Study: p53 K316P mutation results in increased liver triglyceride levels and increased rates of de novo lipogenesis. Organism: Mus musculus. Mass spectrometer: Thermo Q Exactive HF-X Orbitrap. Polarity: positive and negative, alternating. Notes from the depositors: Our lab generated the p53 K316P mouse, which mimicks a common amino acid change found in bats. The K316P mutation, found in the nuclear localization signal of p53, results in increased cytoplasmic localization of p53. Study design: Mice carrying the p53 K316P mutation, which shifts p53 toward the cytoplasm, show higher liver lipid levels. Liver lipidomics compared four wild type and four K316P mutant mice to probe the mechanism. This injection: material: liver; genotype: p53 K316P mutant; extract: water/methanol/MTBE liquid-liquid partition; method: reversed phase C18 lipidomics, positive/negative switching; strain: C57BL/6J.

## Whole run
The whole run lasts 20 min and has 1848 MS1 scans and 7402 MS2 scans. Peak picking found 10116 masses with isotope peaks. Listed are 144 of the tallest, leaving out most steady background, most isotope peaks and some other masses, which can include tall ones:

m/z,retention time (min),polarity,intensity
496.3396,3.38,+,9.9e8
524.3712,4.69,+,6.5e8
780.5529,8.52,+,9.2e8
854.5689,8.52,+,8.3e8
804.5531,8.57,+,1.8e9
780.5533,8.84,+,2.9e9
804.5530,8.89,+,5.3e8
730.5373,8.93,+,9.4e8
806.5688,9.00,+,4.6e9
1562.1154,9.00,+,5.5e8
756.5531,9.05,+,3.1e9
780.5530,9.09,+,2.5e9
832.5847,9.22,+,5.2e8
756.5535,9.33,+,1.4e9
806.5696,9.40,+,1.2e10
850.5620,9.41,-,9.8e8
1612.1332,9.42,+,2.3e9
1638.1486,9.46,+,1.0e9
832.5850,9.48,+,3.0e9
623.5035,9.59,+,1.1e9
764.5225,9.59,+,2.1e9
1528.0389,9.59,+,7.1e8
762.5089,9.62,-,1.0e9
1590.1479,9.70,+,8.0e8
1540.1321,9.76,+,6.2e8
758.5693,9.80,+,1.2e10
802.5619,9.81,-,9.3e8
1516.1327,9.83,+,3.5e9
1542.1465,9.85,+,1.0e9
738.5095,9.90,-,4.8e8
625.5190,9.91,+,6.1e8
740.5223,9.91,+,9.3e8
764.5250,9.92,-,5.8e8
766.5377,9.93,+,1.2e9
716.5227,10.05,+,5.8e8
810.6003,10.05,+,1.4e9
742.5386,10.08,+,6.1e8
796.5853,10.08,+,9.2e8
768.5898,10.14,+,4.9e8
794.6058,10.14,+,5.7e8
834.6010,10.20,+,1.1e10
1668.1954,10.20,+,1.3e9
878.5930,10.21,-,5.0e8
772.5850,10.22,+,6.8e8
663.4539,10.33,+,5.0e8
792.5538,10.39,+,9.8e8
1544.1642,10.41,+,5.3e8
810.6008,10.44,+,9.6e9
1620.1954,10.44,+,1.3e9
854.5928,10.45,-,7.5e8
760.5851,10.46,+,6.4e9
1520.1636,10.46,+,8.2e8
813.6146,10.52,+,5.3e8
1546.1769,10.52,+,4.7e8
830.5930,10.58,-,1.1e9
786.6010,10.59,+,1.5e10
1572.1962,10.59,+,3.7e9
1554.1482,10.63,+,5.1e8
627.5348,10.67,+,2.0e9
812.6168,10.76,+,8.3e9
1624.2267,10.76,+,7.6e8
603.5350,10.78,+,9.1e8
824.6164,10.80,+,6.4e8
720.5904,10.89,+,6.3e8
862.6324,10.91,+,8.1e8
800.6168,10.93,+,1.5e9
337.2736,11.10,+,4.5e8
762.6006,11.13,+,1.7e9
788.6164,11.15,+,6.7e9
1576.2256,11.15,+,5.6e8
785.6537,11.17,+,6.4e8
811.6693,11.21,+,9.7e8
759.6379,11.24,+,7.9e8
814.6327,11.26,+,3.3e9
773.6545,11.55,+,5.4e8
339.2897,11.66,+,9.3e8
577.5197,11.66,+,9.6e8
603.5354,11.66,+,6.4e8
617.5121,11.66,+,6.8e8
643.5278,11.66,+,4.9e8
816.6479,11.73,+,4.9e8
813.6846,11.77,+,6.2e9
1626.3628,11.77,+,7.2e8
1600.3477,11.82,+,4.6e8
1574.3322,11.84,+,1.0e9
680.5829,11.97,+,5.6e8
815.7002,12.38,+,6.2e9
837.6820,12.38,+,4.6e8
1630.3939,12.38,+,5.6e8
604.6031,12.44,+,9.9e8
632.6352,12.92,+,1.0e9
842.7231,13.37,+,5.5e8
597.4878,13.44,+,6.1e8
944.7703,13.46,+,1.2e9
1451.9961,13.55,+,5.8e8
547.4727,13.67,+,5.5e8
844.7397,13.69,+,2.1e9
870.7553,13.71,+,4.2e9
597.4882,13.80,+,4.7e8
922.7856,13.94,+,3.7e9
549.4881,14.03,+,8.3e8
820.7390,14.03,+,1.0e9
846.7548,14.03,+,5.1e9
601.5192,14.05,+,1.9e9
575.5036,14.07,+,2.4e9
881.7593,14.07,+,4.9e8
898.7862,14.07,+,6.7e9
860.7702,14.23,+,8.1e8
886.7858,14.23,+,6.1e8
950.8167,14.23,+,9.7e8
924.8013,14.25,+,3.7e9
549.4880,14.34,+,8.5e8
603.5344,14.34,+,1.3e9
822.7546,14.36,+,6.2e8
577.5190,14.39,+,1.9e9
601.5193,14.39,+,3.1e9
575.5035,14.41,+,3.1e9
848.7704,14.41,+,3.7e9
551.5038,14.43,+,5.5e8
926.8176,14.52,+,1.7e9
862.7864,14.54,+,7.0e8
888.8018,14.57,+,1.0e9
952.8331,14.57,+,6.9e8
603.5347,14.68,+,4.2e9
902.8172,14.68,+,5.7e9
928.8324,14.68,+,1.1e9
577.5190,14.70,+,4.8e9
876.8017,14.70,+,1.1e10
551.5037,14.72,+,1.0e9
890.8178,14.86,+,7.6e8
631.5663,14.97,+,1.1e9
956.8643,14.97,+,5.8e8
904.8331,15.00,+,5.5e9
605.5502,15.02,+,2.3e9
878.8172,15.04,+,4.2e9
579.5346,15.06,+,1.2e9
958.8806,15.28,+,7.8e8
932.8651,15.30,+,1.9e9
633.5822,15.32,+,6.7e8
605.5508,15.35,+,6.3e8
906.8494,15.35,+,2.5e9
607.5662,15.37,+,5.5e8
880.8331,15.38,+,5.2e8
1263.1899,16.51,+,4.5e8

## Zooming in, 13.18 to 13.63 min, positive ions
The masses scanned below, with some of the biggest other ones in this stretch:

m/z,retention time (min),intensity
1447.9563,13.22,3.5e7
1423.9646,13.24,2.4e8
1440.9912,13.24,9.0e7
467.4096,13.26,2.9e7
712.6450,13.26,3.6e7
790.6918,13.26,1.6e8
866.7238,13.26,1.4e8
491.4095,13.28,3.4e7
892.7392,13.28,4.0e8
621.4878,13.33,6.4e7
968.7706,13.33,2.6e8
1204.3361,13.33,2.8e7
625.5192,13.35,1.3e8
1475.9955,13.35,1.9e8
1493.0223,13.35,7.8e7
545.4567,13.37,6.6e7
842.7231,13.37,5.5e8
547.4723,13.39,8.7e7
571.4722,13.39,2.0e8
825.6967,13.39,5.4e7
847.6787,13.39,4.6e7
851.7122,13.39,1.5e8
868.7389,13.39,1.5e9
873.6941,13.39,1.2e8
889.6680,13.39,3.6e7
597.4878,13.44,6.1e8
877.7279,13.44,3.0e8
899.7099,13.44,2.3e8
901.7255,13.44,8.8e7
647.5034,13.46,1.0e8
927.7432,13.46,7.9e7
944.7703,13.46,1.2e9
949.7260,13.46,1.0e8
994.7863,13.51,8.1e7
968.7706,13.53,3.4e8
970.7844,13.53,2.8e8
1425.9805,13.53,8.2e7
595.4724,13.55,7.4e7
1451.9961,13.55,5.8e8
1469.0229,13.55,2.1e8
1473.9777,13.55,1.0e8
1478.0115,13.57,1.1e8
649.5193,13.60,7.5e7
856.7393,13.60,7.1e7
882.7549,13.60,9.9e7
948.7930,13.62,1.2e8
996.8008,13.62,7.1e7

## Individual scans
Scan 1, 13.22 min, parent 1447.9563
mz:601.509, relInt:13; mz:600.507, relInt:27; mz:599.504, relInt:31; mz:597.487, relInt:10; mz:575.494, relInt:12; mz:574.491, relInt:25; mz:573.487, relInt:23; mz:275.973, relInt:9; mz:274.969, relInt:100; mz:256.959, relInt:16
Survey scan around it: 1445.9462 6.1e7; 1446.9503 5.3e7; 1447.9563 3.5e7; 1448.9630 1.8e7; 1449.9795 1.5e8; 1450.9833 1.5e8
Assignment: Best ion formula, uncertain: C79H140NaO17P2+. What was isolated is the M+2 isotope of that ion.

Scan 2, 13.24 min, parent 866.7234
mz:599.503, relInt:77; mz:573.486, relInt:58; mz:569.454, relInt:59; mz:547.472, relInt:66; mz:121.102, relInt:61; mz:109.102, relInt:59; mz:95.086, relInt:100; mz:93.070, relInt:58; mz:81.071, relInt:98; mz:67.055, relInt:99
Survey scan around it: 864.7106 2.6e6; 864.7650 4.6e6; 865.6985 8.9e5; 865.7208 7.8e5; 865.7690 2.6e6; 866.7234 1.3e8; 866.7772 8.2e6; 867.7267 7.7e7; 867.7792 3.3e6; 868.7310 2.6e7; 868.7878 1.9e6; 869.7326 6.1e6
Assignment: triacylglycerol; TG 52:7; C55H92O6; [M+NH4]+.
Assigned peaks:
67.055 C5H7+
81.071 C6H9+
93.070 C7H9+
95.086 C7H11+
109.102 C8H13+
121.102 C9H13+
547.472 C35H63O4+
599.503 C39H67O4+

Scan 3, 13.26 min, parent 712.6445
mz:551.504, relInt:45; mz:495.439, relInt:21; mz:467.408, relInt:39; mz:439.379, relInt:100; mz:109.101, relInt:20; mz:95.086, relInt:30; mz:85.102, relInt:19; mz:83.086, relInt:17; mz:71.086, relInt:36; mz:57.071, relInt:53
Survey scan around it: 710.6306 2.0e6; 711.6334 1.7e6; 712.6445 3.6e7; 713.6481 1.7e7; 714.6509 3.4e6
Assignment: [M+NH4]+ of TG 40:0, C43H82O6 (rule-based lipid annotation).
Assigned peaks:
57.071 C4H9+
71.086 C5H11+
83.086 C6H11+
85.102 C6H13+
95.086 C7H11+
109.101 C8H13+
439.379 C27H51O4+
551.504 C35H67O4+ (loss of C8H19NO2)

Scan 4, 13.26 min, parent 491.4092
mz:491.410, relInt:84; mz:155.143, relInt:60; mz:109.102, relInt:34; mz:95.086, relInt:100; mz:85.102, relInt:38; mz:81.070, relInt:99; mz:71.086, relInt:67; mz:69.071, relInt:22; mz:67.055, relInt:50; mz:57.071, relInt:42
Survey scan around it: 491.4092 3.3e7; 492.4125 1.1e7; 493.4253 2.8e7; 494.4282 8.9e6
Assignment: Ion formula C31H55O4+; adduct and structure open.
Assigned peaks:
57.071 C4H9+
67.055 C5H7+
69.071 C5H9+
71.086 C5H11+
81.070 C6H9+
85.102 C6H13+
95.086 C7H11+
109.102 C8H13+
155.143 C10H19O+
491.410 precursor

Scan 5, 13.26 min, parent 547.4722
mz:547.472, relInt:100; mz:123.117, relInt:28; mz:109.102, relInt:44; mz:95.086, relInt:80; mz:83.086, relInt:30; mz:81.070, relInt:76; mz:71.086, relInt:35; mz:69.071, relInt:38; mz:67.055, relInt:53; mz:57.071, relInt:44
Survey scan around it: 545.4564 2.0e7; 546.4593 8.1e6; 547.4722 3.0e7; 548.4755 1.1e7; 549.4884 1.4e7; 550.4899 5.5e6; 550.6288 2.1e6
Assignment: Ion formula C35H63O4+; adduct and structure open.
Assigned peaks:
57.071 C4H9+
67.055 C5H7+
69.071 C5H9+
71.086 C5H11+
81.070 C6H9+
83.086 C6H11+
95.086 C7H11+
109.102 C8H13+
123.117 C9H15+
547.472 precursor

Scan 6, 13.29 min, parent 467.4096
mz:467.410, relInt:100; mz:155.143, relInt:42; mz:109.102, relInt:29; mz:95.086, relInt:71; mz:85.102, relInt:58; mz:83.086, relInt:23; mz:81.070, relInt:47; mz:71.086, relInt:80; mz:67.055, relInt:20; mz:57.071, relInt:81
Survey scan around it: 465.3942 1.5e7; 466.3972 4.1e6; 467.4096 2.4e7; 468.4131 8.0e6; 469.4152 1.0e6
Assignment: Ion formula C29H55O4+; adduct and structure open.
Assigned peaks:
57.071 C4H9+
67.055 C5H7+
71.086 C5H11+
81.070 C6H9+
83.086 C6H11+
85.102 C6H13+
95.086 C7H11+
109.102 C8H13+
155.143 C10H19O+
467.410 precursor

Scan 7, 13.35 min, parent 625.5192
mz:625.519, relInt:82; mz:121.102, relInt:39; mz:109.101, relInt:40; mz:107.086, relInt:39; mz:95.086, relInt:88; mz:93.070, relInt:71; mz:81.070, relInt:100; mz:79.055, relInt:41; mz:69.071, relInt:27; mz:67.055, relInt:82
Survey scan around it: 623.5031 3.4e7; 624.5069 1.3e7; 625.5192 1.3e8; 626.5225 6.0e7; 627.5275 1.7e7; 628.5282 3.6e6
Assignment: Ion formula C41H69O4+; adduct and structure open. Class: Glycerolipids.
Assigned peaks:
67.055 C5H7+
69.071 C5H9+
79.055 C6H7+
81.070 C6H9+
93.070 C7H9+
95.086 C7H11+
107.086 C8H11+
109.101 C8H13+
121.102 C9H13+
625.519 precursor

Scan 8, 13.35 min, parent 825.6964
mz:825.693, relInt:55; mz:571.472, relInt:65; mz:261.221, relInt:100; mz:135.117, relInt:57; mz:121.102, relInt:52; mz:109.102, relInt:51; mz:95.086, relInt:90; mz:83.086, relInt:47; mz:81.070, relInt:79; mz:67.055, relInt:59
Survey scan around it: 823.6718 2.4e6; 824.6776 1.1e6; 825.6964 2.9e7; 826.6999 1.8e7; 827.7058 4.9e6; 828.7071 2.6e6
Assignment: Low-mass fragments fit 135.117 C10H15+, 121.102 C9H13+, 109.102 C8H13+, 95.086 C7H11+, 83.086 C6H11+, 81.070 C6H9+, 67.055 C5H7+. No formula scored well. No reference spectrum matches.

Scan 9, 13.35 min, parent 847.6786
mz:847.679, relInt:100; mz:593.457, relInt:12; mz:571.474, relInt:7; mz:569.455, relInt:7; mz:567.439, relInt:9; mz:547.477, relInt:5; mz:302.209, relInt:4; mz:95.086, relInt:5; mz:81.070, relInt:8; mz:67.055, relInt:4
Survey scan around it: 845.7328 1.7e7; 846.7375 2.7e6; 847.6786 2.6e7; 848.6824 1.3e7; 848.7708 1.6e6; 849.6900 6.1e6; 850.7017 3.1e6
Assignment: Likely formula C53H92O6 ([M+Na]+, ion C53H92NaO6+).
Assigned peaks:
67.055 C5H7+
81.070 C6H9+
95.086 C7H11+
567.439 C35H60NaO4+
569.455 C35H62NaO4+
847.679 precursor

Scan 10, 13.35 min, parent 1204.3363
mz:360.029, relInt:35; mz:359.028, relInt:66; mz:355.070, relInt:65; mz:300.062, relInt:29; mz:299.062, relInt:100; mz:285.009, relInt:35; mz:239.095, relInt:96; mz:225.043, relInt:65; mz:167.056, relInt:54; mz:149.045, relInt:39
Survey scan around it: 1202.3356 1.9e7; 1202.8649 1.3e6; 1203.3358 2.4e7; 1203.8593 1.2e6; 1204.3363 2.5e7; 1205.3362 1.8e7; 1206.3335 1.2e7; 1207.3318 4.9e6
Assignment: Low-mass fragments fit 149.045 C5H9O5+. No formula scored well. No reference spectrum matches.

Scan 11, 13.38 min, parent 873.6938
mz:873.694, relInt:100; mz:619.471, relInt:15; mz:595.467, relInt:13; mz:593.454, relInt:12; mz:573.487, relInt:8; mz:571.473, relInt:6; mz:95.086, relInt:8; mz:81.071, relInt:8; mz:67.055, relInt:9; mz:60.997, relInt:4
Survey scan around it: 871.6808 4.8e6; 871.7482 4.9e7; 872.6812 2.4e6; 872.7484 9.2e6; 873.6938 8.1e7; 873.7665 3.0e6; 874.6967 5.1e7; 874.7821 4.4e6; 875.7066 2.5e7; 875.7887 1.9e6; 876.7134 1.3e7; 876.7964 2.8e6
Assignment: Best ion formula, uncertain: C55H94NaO6+.
Assigned peaks:
67.055 C5H7+
81.071 C6H9+
95.086 C7H11+
573.487 C35H66NaO4+
593.454 C37H62NaO4+
619.471 C39H64NaO4+
873.694 precursor

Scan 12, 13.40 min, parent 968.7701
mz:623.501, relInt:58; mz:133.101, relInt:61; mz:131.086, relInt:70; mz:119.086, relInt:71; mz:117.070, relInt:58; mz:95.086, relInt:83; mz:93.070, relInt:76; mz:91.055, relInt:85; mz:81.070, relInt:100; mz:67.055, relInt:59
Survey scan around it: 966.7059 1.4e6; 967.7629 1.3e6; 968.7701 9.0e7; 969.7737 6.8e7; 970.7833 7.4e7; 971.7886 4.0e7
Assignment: Ion formula C63H102NO6+; adduct and structure open. Class: Glycerolipids.
Assigned peaks:
67.055 C5H7+
81.070 C6H9+
91.055 C7H7+
93.070 C7H9+
95.086 C7H11+
117.070 C9H9+
119.086 C9H11+
131.086 C10H11+
133.101 C10H13+

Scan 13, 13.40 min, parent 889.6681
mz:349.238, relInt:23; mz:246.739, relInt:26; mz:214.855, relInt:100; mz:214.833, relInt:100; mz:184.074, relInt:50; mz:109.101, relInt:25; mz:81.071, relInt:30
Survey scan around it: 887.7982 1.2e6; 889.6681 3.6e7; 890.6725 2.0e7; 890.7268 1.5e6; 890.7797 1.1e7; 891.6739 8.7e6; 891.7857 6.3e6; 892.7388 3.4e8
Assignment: Elutes with scan 11, and together they fit one molecule, C55H94O6, as [M+Na]+ there and [M+K]+ here. Without that clue: Low-mass fragments fit 109.101 C8H13+, 81.071 C6H9+. No formula scored well. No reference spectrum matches.

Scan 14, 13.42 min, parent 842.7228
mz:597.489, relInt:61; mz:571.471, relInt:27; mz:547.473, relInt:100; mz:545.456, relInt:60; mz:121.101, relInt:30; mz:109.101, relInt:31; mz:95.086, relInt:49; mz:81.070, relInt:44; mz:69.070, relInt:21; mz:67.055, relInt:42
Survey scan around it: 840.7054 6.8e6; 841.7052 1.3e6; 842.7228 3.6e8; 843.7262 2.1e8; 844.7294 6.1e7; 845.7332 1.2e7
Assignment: Elutes with scan 9, and the two masses fit one molecule, C53H92O6, as [M+Na]+ there and [M+NH4]+ here. Level 3: TG 50:5 | C53H92O6 | [M+NH4]+. Sum composition; the individual chains are not resolved.
Assigned peaks:
67.055 C5H7+
69.070 C5H9+
81.070 C6H9+
95.086 C7H11+
109.101 C8H13+
121.101 C9H13+
545.456 C35H61O4+
547.473 C35H63O4+
597.489 C39H65O4+

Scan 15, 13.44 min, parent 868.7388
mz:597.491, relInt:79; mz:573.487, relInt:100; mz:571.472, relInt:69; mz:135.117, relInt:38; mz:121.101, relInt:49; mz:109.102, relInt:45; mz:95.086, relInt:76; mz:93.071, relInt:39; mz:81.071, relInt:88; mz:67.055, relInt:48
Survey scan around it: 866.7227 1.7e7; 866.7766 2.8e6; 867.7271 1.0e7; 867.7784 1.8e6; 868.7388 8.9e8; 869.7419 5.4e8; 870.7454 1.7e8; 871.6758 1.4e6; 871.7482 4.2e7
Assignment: Elutes with scan 11, and together they fit one molecule, C55H94O6, as [M+Na]+ there and [M+NH4]+ here. Level 3: TG 52:6 | C55H94O6 | [M+NH4]+. Sum composition; the individual chains are not resolved.
Assigned peaks:
67.055 C5H7+
81.071 C6H9+
93.071 C7H9+
95.086 C7H11+
109.102 C8H13+
121.101 C9H13+
135.117 C10H15+
571.472 C37H63O4+
597.491 C39H65O4+

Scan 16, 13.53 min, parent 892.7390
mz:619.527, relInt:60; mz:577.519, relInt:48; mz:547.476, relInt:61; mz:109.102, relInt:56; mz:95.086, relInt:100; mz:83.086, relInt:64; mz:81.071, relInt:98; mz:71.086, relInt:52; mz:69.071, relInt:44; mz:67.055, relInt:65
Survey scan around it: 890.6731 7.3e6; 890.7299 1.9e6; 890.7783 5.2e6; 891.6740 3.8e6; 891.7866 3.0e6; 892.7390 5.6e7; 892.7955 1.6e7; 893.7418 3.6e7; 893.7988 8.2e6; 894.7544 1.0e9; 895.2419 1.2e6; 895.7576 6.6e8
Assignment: Ion formula C57H98NO6+; adduct and structure open.
Assigned peaks:
67.055 C5H7+
69.071 C5H9+
71.086 C5H11+
81.071 C6H9+
83.086 C6H11+
95.086 C7H11+
109.102 C8H13+

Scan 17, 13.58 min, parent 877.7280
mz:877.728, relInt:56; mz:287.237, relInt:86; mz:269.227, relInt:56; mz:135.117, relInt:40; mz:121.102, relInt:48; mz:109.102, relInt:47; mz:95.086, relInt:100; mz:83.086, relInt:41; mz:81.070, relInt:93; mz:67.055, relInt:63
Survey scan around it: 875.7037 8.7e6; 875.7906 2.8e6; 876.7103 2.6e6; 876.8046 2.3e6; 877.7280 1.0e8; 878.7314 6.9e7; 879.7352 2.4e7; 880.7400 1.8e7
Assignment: Likely formula C57H96O6 ([M+H]+, ion C57H97O6+).
Assigned peaks:
67.055 C5H7+
81.070 C6H9+
83.086 C6H11+
95.086 C7H11+
109.102 C8H13+
121.102 C9H13+
135.117 C10H15+
269.227 C20H29+
287.237 C20H31O+
877.728 precursor

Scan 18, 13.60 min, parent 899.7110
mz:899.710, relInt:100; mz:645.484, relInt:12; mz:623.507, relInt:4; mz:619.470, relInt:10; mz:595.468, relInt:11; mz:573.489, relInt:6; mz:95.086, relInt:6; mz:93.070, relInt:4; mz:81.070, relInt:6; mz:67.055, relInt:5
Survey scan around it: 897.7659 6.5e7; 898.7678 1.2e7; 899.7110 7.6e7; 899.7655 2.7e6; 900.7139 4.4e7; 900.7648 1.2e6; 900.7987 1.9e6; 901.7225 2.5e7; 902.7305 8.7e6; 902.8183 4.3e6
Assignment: Appears at about the same time as scan 17, and together they fit one molecule, C57H96O6, as [M+H]+ there and [M+Na]+ here. So this ion is probably C57H96NaO6+.
Assigned peaks:
67.055 C5H7+
81.070 C6H9+
93.070 C7H9+
95.086 C7H11+
619.470 C39H64NaO4+
623.507 C41H67O4+
899.710 precursor

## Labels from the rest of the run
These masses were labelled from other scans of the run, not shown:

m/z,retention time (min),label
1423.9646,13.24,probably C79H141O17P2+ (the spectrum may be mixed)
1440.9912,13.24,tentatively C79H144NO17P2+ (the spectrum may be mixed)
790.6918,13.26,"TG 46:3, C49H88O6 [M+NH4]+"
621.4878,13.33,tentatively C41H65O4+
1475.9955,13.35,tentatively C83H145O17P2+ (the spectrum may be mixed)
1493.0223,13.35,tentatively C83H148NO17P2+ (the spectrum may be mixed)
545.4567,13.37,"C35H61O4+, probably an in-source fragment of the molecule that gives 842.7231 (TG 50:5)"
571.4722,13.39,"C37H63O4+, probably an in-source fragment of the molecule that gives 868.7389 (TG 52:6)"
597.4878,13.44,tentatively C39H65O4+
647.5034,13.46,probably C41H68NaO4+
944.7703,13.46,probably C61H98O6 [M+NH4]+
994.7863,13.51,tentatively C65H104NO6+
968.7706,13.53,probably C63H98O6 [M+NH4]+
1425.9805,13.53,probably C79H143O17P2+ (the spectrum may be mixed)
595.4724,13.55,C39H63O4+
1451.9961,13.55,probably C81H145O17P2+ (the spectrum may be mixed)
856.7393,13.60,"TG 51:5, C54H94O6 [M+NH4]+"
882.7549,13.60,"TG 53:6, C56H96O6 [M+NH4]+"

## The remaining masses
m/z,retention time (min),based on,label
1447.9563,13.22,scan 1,perhaps an isotope peak of C79H140NaO17P2+
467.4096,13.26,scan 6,C29H55O4+
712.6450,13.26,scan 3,"TG 40:0, C43H82O6 [M+NH4]+"
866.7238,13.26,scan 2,"TG 52:7, C55H92O6 [M+NH4]+"
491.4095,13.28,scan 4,C31H55O4+
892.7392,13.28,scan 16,C57H98NO6+
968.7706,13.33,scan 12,C63H102NO6+
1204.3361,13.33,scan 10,no label
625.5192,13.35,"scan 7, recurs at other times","C41H69O4+ (perhaps background, or a peak's tail)"
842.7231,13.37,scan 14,"TG 50:5, C53H92O6 [M+NH4]+"
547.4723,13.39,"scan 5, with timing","C35H63O4+, probably an in-source fragment of the molecule that gives 842.7231 (TG 50:5)"
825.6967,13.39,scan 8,no label
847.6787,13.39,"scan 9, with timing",probably [M+Na]+ of the molecule that gives 842.7231 (TG 50:5)
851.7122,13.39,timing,probably [M+H]+ of the molecule that gives 868.7389 (TG 52:6)
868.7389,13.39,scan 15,"TG 52:6, C55H94O6 [M+NH4]+"
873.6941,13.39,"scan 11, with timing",probably [M+Na]+ of the molecule that gives 868.7389 (TG 52:6)
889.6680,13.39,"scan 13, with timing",probably [M+K]+ of the molecule that gives 868.7389 (TG 52:6)
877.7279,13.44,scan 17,probably C57H96O6 [M+H]+
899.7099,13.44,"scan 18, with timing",probably [M+Na]+ of the molecule that gives 877.7279 (C57H96O6)
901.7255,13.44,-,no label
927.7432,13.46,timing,probably [M+H]+ of the molecule that gives 944.7703 (C61H98O6)
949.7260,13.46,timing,probably [M+Na]+ of the molecule that gives 944.7703 (C61H98O6)
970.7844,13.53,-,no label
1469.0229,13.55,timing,probably [M+NH4]+ of the molecule that gives 1451.9961 (C81H144O17P2)
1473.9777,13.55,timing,probably [M+Na]+ of the molecule that gives 1451.9961 (C81H144O17P2)
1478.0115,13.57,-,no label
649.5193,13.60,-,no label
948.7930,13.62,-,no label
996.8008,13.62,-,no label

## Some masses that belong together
- At 13.37 min, 4 masses probably come from one molecule, TG 50:5 (C53H92O6): 842.7231 [M+NH4]+, 847.6787 [M+Na]+, 545.4567 fragment and 547.4723 fragment.
- At 13.39 min, 5 masses probably come from one molecule, TG 52:6 (C55H94O6): 868.7389 [M+NH4]+, 851.7122 [M+H]+, 873.6941 [M+Na]+, 889.6680 [M+K]+ and 571.4722 fragment.
- At 13.44 min, 2 masses probably come from one molecule, C57H96O6: 877.7279 [M+H]+ and 899.7099 [M+Na]+.
- At 13.46 min, 3 masses probably come from one molecule, C61H98O6: 944.7703 [M+NH4]+, 927.7432 [M+H]+ and 949.7260 [M+Na]+.
- At 13.55 min, 3 masses probably come from one molecule, C81H144O17P2: 1451.9961 [M+H]+, 1473.9777 [M+Na]+ and 1469.0229 [M+NH4]+.